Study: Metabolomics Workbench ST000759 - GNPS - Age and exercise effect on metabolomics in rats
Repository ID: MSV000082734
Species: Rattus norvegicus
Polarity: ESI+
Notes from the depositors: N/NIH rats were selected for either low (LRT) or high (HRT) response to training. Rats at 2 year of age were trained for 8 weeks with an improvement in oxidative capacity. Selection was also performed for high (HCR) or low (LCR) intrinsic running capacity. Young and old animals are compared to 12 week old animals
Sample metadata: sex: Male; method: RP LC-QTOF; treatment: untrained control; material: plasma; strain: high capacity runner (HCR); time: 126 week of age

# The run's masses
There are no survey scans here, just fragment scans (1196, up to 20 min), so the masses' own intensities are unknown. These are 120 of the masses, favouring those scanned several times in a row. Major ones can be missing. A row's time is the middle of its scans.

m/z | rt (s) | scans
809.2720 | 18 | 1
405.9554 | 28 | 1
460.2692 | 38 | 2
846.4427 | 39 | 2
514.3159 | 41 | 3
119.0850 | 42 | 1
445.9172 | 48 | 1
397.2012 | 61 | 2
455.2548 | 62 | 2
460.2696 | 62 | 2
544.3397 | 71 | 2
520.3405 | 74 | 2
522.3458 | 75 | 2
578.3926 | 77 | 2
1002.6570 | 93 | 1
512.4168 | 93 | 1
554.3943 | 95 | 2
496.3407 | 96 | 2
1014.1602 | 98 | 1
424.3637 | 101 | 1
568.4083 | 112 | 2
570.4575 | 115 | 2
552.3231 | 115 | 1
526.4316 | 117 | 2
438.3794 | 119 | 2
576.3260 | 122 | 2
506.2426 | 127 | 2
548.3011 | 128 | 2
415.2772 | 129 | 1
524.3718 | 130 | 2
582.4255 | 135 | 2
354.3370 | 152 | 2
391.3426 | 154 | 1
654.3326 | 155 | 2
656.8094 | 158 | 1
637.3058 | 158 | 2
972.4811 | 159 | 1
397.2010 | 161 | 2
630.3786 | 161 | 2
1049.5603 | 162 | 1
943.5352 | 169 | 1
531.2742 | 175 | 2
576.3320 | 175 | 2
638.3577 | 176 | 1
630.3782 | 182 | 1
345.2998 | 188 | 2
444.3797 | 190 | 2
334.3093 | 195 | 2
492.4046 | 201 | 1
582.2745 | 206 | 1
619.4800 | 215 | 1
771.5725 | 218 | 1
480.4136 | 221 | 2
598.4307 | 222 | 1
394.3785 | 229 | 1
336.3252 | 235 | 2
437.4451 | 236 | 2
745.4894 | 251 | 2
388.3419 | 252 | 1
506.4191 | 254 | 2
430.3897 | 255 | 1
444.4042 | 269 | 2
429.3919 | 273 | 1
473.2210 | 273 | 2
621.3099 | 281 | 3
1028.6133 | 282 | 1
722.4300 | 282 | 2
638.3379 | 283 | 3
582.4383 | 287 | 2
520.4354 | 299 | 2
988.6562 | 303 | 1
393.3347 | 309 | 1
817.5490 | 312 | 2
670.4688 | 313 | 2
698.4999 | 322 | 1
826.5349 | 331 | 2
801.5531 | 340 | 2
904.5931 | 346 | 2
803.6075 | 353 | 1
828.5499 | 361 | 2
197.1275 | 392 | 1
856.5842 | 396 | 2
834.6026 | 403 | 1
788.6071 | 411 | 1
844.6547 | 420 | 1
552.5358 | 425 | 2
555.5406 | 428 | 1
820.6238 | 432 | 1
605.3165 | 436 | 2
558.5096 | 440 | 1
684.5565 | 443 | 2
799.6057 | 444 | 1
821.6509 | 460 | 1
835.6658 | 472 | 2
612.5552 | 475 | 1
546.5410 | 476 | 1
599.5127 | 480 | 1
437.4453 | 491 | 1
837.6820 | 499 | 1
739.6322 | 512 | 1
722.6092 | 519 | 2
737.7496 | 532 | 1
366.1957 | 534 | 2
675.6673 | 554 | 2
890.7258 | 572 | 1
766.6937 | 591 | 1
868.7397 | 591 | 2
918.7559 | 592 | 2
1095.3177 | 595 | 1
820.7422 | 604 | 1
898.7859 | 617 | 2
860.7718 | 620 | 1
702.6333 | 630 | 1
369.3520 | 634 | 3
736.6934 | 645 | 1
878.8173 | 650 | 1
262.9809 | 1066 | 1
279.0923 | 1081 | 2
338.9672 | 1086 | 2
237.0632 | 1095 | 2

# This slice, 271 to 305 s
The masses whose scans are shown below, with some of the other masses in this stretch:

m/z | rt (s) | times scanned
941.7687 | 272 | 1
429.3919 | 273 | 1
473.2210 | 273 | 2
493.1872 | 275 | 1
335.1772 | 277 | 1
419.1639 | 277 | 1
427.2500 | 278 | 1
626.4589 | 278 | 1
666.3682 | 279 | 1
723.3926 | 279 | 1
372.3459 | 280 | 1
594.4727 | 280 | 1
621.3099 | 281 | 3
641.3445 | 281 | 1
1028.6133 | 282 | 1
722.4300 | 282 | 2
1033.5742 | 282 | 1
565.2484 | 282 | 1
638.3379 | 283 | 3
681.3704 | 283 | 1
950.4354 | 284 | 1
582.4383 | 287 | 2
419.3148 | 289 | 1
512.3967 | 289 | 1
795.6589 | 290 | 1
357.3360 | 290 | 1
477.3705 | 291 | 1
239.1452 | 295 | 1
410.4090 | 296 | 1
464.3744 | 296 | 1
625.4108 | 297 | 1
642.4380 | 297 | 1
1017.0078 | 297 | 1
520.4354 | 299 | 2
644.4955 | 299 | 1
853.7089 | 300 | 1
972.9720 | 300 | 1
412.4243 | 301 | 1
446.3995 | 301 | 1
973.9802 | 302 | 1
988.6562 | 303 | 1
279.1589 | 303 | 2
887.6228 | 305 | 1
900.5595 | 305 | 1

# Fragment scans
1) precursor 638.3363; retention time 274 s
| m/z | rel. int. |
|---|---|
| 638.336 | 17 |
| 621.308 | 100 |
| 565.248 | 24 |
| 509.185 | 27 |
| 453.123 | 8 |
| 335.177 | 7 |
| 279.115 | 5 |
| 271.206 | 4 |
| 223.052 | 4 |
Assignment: Tentative composition C33H54NO7P2+. (p = 0.59).
Peak formulas, by exact mass:
- m/z 223.052 C11H12O3P+
- m/z 279.115 C15H20O3P+
- m/z 453.123 C21H27O7P2+ (C12H27N lost)
- m/z 509.185 C25H35O7P2+ (C8H19N lost)
- m/z 565.248 C29H43O7P2+ (C4H11N lost)
- m/z 621.308 C33H51O7P2+ (NH3 lost)
- m/z 638.336 C33H54NO7P2+ precursor
Possible structures for C33H50O7P2 [M+NH4]+ (probability):
- CC(C)(C)c1ccc(OP2OCC3(CO2)COP(=O)(Oc2ccc(C(C)(C)C)cc2C(C)(C)C)OC3)c(C(C)(C)C)c1, p=39%
- none of these, p=61%

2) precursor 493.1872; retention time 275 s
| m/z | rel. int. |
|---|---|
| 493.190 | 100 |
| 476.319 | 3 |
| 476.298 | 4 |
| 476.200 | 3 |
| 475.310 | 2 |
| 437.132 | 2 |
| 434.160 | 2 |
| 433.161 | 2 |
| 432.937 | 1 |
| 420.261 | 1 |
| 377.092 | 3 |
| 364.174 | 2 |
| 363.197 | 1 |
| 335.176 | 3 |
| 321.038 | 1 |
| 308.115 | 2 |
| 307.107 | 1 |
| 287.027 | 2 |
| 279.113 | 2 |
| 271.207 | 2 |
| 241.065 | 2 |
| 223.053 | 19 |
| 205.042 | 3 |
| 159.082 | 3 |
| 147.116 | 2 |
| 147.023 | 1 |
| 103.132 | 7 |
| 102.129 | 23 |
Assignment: Low-mass fragments fit 147.116 C11H15+, 102.129 C6H16N+. Formula: undetermined. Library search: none.

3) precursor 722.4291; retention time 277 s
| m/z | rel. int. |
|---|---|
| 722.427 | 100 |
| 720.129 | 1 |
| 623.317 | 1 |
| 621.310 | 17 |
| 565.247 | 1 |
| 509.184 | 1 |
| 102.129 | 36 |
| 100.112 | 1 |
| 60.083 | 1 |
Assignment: Low-mass fragments fit 102.129 C6H16N+. Ranked ion formulas (unconfirmed): C42H60NO9+, score 0.08. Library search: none.

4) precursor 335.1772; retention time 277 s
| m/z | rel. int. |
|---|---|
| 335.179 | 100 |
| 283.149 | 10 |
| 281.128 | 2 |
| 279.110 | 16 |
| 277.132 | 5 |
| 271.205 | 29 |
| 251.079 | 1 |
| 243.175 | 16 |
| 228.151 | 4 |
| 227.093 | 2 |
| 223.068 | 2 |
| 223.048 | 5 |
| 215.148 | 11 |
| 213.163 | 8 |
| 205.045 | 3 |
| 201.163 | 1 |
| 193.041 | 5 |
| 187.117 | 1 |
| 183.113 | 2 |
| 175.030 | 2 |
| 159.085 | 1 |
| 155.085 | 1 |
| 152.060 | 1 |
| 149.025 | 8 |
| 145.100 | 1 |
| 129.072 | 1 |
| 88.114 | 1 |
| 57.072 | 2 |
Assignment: Tentative composition C19H28O3P+. Possibly formed in the source.

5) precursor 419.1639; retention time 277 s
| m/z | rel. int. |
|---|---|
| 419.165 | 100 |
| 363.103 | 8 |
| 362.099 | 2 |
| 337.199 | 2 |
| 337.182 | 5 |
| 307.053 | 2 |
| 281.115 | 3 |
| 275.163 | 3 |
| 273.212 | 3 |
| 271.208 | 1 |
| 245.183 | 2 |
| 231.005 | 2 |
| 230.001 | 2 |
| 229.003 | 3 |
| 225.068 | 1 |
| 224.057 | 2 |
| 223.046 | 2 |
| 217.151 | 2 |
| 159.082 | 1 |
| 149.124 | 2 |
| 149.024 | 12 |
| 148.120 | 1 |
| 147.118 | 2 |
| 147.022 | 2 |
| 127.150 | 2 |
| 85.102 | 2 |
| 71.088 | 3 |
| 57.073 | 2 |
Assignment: Mass differences fit C4H8 to 363.103. Low-mass fragments fit 147.118 C11H15+, 85.102 C6H13+. Formula: undetermined. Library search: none.

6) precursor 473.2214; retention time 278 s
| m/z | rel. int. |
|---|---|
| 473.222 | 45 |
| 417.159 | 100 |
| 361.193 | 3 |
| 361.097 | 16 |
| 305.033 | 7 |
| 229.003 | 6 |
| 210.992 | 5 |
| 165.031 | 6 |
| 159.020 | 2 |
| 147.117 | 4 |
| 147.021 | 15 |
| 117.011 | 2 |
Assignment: Mass differences fit C4H8 to 417.159. Ranked ion formulas (unconfirmed): C23H39O6P2+, score 0.31. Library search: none.

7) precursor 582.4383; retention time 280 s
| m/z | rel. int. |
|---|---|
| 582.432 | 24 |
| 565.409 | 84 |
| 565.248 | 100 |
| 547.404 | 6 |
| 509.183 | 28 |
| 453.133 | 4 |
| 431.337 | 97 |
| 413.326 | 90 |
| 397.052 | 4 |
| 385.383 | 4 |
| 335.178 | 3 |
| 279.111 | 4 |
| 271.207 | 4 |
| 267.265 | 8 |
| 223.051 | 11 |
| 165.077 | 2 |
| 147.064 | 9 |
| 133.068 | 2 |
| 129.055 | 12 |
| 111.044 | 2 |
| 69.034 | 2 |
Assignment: Tentative composition C33H60NO7+. (p = 0.64).
Peak formulas, by exact mass:
- m/z 129.055 C6H9O3+
- m/z 385.383 C28H49+ (C5H11NO7 lost)
- m/z 413.326 C24H45O5+ (C9H15NO2 lost)
- m/z 431.337 C24H47O6+ (C9H13NO lost)
- m/z 565.409 C33H57O7+ (NH3 lost)
- m/z 582.432 C33H60NO7+ precursor

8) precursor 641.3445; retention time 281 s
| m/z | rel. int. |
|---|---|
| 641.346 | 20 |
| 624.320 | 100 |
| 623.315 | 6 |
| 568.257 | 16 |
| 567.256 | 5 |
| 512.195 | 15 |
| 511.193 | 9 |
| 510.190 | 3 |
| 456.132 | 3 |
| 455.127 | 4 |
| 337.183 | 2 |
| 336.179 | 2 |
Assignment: Mass differences fit NH3 to 624.320. Ranked ion formulas (unconfirmed): C26H54N2NaO14+, score 0.10. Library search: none.

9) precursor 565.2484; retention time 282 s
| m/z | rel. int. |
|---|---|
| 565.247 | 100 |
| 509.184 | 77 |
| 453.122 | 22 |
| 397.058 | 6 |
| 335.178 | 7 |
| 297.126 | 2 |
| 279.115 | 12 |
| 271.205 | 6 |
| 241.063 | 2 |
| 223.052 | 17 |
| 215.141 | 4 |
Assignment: Tentative composition C29H43O7P2+. (p = 0.58).
Peak formulas, by exact mass:
- m/z 223.052 C11H12O3P+
- m/z 271.205 C19H27O+
- m/z 279.115 C15H20O3P+
- m/z 335.178 C19H28O3P+
- m/z 397.058 C17H19O7P2+ (C12H24 lost)
- m/z 453.122 C21H27O7P2+ (C8H16 lost)
- m/z 509.184 C25H35O7P2+ (C4H8 lost)
- m/z 565.247 C29H43O7P2+ precursor

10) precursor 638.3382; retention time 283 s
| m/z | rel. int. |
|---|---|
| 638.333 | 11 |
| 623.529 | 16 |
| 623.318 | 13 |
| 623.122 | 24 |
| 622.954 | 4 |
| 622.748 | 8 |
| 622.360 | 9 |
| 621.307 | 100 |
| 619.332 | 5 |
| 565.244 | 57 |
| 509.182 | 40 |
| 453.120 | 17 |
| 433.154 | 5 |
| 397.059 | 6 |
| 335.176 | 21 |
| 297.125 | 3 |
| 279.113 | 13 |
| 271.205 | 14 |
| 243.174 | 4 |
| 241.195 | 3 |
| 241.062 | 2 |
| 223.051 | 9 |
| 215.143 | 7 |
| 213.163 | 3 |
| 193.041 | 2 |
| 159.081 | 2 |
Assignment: Tentative composition C33H54NO7P2+. Another ion of the same compound would help confirm this.

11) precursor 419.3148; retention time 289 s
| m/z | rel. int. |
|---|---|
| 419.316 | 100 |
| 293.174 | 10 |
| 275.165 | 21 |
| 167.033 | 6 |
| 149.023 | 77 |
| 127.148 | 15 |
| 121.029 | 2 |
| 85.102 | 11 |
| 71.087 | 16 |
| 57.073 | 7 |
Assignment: Likely Diisononyl phthalate, CC(C)CCCCCCOC(=O)c1ccccc1C(=O)OCCCCCCC(C)C or a close isomer (C26H42O4, [M+H]+). (p = 0.76). Likely class: Benzene and substituted derivatives.
Peak formulas, by exact mass:
- m/z 85.102 C6H13+
- m/z 127.148 C9H19+
- m/z 149.023 C8H5O3+
- m/z 167.033 C8H7O4+
- m/z 275.165 C17H23O3+ (C9H20O lost)
- m/z 293.174 C17H25O4+ (C9H18 lost)
- m/z 419.316 C26H43O4+ precursor

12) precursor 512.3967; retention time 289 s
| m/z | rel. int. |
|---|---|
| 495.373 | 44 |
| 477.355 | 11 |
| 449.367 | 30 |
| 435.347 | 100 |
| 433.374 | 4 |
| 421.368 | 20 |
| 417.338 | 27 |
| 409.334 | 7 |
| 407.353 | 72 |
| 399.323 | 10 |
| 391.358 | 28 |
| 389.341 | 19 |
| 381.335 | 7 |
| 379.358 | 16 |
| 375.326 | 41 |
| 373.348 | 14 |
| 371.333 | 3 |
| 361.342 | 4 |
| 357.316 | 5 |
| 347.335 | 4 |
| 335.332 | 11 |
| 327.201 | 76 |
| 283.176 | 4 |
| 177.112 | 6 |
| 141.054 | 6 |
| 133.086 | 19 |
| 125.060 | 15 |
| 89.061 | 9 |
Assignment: Tentative composition C29H54NO6+. (p = 0.69).
Peak formulas, by exact mass:
- m/z 125.060 C7H9O2+
- m/z 141.054 C7H9O3+
- m/z 335.332 C23H43O+ (C6H11NO5 lost)
- m/z 373.348 C26H45O+ (C3H9NO5 lost)
- m/z 375.326 C25H43O2+ (C4H11NO4 lost)
- m/z 379.358 C25H47O2+ (C4H7NO4 lost)
- m/z 381.335 C24H45O3+ (C5H9NO3 lost)
- m/z 389.341 C26H45O2+ (C3H9NO4 lost)
- m/z 391.358 C26H47O2+ (C3H7NO4 lost)
- m/z 407.353 C26H47O3+ (C3H7NO3 lost)
- m/z 417.338 C27H45O3+
- m/z 421.368 C27H49O3+ (C2H5NO3 lost)
- m/z 435.347 C27H47O4+ (C2H7NO2 lost)
- m/z 477.355 C29H49O5+ (H2O + NH3 lost)

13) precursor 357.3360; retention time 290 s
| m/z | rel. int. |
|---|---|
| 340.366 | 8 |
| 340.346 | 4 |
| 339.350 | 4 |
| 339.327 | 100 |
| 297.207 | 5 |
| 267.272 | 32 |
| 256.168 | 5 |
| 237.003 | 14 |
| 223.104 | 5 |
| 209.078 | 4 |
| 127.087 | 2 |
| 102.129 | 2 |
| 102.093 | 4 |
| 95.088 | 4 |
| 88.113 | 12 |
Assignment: Tentative composition C22H45O3+. Another ion of the same compound would help confirm this. (p = 0.57).
Peak formulas, by exact mass:
- m/z 339.327 C22H43O2+ (H2O lost)

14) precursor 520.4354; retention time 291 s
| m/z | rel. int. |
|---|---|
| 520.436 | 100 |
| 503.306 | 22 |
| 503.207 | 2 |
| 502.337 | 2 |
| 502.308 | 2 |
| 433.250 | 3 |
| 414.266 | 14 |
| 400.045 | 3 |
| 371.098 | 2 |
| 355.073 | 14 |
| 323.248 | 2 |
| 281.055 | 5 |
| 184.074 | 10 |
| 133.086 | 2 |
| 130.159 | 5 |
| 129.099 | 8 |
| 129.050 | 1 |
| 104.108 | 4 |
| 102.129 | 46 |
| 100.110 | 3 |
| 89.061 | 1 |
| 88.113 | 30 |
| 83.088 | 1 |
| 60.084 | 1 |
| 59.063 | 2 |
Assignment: Low-mass fragments fit 130.159 C8H20N+, 104.108 C5H14NO+, 102.129 C6H16N+. Formula: undetermined. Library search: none.

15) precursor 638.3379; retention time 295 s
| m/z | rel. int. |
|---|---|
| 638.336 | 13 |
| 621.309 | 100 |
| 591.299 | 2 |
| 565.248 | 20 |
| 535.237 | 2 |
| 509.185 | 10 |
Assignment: Tentative composition C33H54NO7P2+. (p = 0.59).
Peak formulas, by exact mass:
- m/z 509.185 C25H35O7P2+ (C8H19N lost)
- m/z 565.248 C29H43O7P2+ (C4H11N lost)
- m/z 621.309 C33H51O7P2+ (NH3 lost)
- m/z 638.336 C33H54NO7P2+ precursor
Possible structures for C33H50O7P2 [M+NH4]+ (probability):
- CC(C)(C)c1ccc(OP2OCC3(CO2)COP(=O)(Oc2ccc(C(C)(C)C)cc2C(C)(C)C)OC3)c(C(C)(C)C)c1, p=39%
- none of these, p=61%

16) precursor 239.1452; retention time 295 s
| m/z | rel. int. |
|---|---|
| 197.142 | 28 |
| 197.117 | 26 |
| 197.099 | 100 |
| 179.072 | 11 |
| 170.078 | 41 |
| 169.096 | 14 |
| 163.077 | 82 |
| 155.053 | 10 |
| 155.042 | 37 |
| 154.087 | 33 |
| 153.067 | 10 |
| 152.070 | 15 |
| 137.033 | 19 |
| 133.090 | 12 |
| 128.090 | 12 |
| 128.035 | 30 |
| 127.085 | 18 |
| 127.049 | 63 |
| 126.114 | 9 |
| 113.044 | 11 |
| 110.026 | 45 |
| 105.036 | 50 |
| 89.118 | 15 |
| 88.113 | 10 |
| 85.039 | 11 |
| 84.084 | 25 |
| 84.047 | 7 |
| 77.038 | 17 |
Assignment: Mass differences fit C3H6 to 197.099. Low-mass fragments fit 88.113 C5H14N+, 85.039 C3H5N2O+, 77.038 C6H5+. Formula: undetermined. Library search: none.

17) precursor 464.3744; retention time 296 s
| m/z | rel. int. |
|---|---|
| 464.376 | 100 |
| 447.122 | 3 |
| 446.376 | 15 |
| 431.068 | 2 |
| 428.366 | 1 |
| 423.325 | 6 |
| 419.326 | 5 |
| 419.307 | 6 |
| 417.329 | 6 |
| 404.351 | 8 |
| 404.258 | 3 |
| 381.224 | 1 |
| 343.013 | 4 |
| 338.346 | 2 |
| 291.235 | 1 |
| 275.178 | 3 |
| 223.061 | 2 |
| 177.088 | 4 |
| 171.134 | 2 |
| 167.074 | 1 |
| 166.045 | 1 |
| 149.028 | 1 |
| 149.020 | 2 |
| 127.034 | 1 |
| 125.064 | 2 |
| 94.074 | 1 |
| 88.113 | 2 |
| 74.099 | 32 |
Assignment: Tentative composition C28H50NO4+. This scan alone may not settle the call.

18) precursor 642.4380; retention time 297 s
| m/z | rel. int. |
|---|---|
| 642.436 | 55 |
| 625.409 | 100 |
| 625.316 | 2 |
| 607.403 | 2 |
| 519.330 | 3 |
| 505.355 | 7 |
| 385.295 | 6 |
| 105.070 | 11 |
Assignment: Tentative composition C38H60NO7+. (p = 0.51).
Peak formulas, by exact mass:
- m/z 105.070 C8H9+
- m/z 385.295 C22H41O5+
- m/z 505.355 C30H49O6+ (C8H11NO lost)
- m/z 625.409 C38H57O7+ (NH3 lost)
- m/z 642.436 C38H60NO7+ precursor
Possible structures for C38H56O7 [M+NH4]+ (probability):
- CCCCCCCCCCCCCCCC(=O)OCC(O)C1OC(c2ccc(C)cc2)OC2COC(c3ccc(C)cc3)OC21 (in silico), p=10%
- none of these, p=90%

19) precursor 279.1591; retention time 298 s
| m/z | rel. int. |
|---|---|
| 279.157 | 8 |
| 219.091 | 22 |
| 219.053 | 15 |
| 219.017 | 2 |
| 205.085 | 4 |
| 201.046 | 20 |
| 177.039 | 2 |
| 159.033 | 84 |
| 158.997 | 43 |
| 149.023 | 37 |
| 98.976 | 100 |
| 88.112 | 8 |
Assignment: Tentative composition C16H23O4+. Possibly formed in the source. Much of the strong signal is not assigned to this ion.

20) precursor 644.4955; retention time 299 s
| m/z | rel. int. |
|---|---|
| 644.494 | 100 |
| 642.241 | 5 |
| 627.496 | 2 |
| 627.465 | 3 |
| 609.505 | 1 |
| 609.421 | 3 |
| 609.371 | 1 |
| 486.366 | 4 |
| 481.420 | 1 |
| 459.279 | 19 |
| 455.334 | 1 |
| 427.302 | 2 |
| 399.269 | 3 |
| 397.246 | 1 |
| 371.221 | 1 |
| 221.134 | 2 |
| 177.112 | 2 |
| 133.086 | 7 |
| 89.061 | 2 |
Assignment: Tentative composition C32H70NO11+. The call may need more than this one scan. (p = 0.71).
Peak formulas, by exact mass:
- m/z 133.086 C6H13O3+
- m/z 177.112 C8H17O4+
- m/z 221.134 C17H17+
- m/z 459.279 C20H43O11+ (C12H27N lost)
- m/z 627.465 C32H67O11+ (NH3 lost)
- m/z 644.494 C32H70NO11+ precursor
Possible structures for C32H66O11 [M+NH4]+ (probability):
- CCCCCCCCCCCCOCCOCCOCCOCCOCCOCCOCCOCCOCCOCCO, p=22%
- none of these, p=78%

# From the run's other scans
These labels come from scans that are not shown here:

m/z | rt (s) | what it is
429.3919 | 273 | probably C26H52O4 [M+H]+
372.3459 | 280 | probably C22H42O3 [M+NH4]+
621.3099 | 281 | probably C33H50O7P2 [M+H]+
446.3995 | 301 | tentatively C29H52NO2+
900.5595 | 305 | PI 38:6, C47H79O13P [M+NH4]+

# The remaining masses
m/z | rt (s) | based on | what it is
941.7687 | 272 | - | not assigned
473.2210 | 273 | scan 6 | not assigned
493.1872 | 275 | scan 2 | not assigned
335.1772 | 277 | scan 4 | tentatively C19H28O3P+
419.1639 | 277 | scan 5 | not assigned
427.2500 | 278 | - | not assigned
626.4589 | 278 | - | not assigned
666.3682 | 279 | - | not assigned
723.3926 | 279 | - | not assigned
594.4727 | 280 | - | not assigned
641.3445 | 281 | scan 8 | not assigned
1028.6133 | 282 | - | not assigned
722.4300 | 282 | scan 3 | not assigned
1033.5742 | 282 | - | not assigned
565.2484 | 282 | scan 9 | tentatively C29H43O7P2+
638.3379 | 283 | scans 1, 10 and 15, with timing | probably [M+NH4]+ of the molecule that gives 621.3099 (C33H50O7P2)
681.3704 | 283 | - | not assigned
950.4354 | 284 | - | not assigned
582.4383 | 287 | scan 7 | tentatively C33H60NO7+
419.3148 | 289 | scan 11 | likely Diisononyl phthalate or an isomer, C26H42O4 [M+H]+, usually a lab contaminant
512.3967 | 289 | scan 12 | tentatively C29H54NO6+
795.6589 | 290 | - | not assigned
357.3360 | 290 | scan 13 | tentatively C22H45O3+
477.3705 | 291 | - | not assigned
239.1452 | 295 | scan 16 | not assigned
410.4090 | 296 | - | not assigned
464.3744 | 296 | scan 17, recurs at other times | tentatively C28H50NO4+ (perhaps background, or a peak's tail)
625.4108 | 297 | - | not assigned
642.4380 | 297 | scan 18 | tentatively C38H60NO7+
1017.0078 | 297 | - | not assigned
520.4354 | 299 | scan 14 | not assigned
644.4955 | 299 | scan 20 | tentatively C32H70NO11+
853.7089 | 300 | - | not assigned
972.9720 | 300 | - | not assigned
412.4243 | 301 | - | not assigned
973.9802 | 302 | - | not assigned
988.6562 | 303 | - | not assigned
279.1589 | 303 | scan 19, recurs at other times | tentatively C16H23O4+ (the spectrum may be mixed) (perhaps background, or a peak's tail)
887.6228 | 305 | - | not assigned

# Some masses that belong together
- At 281 s, 2 masses probably come from one molecule, C33H50O7P2: 621.3099 [M+H]+ and 638.3379 [M+NH4]+.